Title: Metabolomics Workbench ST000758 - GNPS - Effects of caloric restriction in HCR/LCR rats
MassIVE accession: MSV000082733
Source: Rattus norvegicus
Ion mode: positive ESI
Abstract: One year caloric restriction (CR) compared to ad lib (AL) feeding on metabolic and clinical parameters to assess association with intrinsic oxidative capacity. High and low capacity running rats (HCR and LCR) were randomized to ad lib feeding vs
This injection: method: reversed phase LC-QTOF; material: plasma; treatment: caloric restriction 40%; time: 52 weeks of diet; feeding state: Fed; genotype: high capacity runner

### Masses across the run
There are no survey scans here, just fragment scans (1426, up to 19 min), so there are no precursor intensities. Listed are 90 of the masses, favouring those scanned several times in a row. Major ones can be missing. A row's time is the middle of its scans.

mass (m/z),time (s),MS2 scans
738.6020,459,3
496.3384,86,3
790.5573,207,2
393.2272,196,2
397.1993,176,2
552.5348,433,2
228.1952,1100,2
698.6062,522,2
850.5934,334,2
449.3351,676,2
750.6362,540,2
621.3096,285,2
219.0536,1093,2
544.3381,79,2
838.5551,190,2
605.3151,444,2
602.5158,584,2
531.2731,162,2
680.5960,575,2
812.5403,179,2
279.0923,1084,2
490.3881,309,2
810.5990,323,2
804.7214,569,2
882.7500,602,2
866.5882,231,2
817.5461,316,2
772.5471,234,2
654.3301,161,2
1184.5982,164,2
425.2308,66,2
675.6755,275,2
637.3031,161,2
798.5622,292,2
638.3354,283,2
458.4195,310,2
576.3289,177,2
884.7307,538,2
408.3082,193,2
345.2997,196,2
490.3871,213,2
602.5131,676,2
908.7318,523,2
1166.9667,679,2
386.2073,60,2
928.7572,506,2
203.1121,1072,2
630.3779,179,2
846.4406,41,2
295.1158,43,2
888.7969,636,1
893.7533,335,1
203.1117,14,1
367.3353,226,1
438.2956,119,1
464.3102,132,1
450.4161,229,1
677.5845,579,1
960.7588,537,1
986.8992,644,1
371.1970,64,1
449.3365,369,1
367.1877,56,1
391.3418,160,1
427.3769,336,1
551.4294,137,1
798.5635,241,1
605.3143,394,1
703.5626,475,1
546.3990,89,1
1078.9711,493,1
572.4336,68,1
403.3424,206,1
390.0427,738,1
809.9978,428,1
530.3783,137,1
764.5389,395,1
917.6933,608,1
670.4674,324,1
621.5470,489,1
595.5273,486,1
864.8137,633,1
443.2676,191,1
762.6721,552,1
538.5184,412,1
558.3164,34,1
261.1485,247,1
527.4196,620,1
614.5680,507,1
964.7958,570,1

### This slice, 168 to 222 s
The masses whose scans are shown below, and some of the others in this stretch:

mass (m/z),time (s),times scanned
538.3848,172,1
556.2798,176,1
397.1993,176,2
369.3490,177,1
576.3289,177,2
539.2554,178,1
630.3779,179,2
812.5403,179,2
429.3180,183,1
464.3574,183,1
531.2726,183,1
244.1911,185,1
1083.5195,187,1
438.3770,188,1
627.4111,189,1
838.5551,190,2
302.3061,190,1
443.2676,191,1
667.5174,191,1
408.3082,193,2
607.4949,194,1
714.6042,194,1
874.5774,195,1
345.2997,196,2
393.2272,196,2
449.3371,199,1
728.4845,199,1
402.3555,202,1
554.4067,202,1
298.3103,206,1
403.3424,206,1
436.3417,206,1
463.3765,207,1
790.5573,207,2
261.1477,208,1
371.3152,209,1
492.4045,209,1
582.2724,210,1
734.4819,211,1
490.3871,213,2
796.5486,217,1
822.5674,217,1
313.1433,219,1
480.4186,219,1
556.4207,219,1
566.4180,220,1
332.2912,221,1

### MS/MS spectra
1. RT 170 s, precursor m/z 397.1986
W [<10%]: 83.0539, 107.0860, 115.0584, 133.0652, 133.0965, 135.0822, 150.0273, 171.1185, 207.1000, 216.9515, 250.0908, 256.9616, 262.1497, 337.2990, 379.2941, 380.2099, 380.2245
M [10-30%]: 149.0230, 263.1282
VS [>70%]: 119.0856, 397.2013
Ion C24H29O5+, likely [M+H]+ of C24H28O5; structure open. This scan alone may not settle the call.
Peak assignments: 119.0856: C9H11+ | 133.0652: C9H9O+ | 149.0230: C8H5O3+ | 263.1282: C15H19O4+ | 397.2013: C24H29O5+ precursor

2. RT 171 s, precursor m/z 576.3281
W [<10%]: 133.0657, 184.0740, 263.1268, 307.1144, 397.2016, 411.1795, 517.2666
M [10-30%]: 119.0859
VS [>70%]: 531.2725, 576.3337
Losses from the precursor: C2H7N to 531.2725. Low-mass fragments fit 119.0859 C9H11+. Formula: undetermined. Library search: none.

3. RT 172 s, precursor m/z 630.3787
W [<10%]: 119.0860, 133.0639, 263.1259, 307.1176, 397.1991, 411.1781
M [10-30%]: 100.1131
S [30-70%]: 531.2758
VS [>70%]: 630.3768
Low-mass fragments fit 119.0860 C9H11+, 100.1131 C6H14N+. Formula: undetermined. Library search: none.

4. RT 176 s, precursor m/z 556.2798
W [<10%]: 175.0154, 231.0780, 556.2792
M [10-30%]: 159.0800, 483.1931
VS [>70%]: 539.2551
Losses from the precursor: NH3 to 539.2551. Ranked ion formulas (unconfirmed): C33H38N3O5+, score 0.19; C30H42N3O5S+, score 0.12; C24H43N3NaO10+, score 0.09. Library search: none.

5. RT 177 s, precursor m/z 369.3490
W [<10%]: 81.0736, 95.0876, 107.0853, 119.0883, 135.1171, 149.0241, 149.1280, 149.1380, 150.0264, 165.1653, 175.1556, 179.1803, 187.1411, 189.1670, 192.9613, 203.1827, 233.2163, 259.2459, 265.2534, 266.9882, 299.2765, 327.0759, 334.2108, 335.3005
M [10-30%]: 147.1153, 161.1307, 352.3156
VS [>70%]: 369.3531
Ion formula C27H45+; adduct and structure open. This scan alone may not settle the call.

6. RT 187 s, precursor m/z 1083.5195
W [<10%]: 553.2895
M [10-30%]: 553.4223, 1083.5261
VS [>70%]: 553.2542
Ion formula probably C66H76NaO12+. This ion alone may not settle the call. Some main peaks are unassigned, so the spectrum may be mixed.

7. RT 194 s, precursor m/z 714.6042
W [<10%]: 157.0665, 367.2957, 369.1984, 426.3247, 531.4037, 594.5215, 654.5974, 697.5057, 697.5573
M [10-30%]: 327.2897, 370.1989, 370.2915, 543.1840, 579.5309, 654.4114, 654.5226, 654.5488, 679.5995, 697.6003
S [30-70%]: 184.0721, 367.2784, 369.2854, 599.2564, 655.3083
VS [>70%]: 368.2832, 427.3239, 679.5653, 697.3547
The ion is best explained as C45H80NO5+.
Peak assignments: 327.2897: C20H39O3+ | 426.3247: C24H44NO5+ | 427.3239: C28H43O3+ | 531.4037: C33H55O5+ | 579.5309: C37H71O4+ | 654.5488: C42H72NO4+ | 679.5653: C45H75O4+

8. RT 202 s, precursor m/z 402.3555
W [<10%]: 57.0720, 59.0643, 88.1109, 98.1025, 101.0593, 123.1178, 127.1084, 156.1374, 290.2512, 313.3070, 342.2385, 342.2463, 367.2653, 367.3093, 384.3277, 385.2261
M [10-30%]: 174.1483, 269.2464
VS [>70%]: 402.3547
Ranked ion formulas (unconfirmed): C23H48NO4+, score 0.61. Under C23H48NO4+: assigned product ions: 269.2464 C17H33O2+, 174.1483 C9H20NO2+, 156.1374 C9H18NO+, 123.1178 C9H15+, 101.0593 C5H9O2+. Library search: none.

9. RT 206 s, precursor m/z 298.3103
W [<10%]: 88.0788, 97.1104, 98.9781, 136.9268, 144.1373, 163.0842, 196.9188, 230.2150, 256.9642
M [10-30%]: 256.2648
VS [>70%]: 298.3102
Ion C19H40NO+, likely [M+H]+ of C19H39NO; structure open.

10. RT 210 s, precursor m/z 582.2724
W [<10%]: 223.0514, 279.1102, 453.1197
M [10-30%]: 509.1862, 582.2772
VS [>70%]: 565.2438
Ion formula probably C29H46NO7P2+.

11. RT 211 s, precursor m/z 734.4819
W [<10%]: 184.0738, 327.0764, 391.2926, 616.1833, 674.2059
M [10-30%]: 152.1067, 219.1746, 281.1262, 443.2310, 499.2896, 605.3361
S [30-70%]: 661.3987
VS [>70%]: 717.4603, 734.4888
Losses from the precursor: NH3 to 717.4603. Ranked ion formulas (unconfirmed): C41H68NO10+, score 0.16. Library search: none.

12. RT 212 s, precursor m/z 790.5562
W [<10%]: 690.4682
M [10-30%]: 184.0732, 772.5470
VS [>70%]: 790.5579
Ion formula probably C42H81NO10P+. Likely class: Glycerophospholipids.
Peak assignments: 184.0732: C5H15NO4P+ | 690.4682: C36H69NO9P+ | 772.5470: C42H79NO9P+ | 790.5579: C42H81NO10P+ precursor

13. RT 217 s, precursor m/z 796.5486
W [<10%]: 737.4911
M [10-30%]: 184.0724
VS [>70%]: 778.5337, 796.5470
Ion formula probably C44H79NO9P+.
Peak assignments: 184.0724: C5H15NO4P+ | 778.5337: C44H77NO8P+ | 796.5470: C44H79NO9P+ precursor

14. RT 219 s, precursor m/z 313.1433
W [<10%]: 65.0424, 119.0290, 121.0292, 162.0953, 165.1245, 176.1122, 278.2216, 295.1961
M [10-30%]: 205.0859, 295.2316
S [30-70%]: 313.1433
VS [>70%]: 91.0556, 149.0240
Likely Benzyl butyl phthalate, CCCCOC(=O)c1ccccc1C(=O)OCc1ccccc1 or a close isomer (C19H20O4, [M+H]+). Likely class: Benzene and substituted derivatives.
Possible structures for C19H20O4 [M+H]+ (probability): 0.44 Benzyl butyl phthalate, CCCCOC(=O)c1ccccc1C(=O)OCc1ccccc1 | 0.56 none of these
Peak assignments: 91.0556: C7H7+ | 121.0292: C7H5O2+ | 149.0240: C8H5O3+ | 205.0859: C12H13O3+ | 313.1433: C19H21O4+ precursor

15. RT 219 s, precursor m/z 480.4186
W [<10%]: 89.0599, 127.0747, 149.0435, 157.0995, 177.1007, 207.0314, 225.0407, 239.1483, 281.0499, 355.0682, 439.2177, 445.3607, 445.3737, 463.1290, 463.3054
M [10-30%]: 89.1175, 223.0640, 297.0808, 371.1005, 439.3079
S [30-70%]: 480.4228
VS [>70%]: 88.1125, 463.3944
Losses from the precursor: NH3 to 463.3944. Low-mass fragments fit 89.0599 C4H9O2+, 88.1125 C5H14N+. Formula: undetermined. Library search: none.

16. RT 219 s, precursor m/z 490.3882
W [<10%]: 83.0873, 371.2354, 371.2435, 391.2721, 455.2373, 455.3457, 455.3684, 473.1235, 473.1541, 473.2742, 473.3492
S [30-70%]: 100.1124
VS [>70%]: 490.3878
Ion C30H52NO4+, likely [M+H]+ of C30H51NO4; structure open. This scan alone may not settle the call.
Peak assignments: 100.1124: C6H14N+ | 490.3878: C30H52NO4+ precursor

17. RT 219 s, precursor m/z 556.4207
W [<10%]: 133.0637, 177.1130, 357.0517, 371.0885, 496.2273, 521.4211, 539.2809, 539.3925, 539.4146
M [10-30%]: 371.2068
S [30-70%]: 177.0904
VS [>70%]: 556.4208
Ranked ion formulas (unconfirmed): C31H58NO7+, score 0.47. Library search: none.

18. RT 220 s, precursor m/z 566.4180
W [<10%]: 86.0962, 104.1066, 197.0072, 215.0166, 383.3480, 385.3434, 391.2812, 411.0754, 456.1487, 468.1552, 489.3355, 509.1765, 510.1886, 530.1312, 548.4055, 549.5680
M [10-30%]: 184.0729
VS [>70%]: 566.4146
Lipid: LPC 21:0 (C29H60NO7P, [M+H]+).
Peak assignments: 86.0962: C5H12N+ | 104.1066: C5H14NO+ | 184.0729: C5H15NO4P+ | 489.3355: C26H50O6P+ | 548.4055: C29H59NO6P+ | 566.4146: C29H61NO7P+ precursor

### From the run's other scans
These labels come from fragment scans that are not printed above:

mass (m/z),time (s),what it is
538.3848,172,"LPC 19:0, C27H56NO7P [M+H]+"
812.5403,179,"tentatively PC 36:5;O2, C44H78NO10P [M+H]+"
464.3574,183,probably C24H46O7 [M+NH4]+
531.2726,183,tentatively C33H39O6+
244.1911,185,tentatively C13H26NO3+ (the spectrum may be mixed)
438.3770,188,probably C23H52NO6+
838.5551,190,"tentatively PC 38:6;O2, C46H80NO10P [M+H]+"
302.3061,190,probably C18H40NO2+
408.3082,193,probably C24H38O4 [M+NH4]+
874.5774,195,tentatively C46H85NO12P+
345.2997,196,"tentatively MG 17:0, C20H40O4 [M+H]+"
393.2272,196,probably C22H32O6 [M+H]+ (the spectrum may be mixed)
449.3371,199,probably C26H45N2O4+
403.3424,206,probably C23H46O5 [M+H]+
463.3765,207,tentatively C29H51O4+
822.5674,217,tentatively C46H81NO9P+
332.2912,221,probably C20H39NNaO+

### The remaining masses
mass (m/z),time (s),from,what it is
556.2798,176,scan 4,unknown
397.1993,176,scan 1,probably C24H28O5 [M+H]+
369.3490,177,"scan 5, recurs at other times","probably C27H45+ (perhaps background, or a peak's tail)"
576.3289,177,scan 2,unknown
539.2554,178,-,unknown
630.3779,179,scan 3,unknown
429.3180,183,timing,probably [M+H-H2O]+ of the molecule that gives 464.3574 (C24H46O7)
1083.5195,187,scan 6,tentatively C66H76NaO12+ (the spectrum may be mixed)
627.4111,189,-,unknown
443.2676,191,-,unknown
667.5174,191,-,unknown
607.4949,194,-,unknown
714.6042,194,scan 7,C45H80NO5+
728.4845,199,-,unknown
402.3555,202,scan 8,unknown
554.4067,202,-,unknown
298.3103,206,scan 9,probably C19H39NO [M+H]+
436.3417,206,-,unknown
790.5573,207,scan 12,tentatively C42H81NO10P+
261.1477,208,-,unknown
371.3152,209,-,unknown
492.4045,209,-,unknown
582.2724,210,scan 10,tentatively C29H46NO7P2+
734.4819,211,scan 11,unknown
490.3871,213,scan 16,probably C30H51NO4 [M+H]+
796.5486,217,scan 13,tentatively C44H79NO9P+
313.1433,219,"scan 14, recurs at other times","likely Benzyl butyl phthalate or an isomer, C19H20O4 [M+H]+, usually a lab contaminant (perhaps background, or a peak's tail)"
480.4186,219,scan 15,unknown
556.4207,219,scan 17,unknown
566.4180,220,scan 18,"LPC 21:0, C29H60NO7P [M+H]+"

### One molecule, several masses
- At 183 s, 2 masses probably come from one molecule, C24H46O7: 464.3574 [M+NH4]+ and 429.3180 [M+H-H2O]+.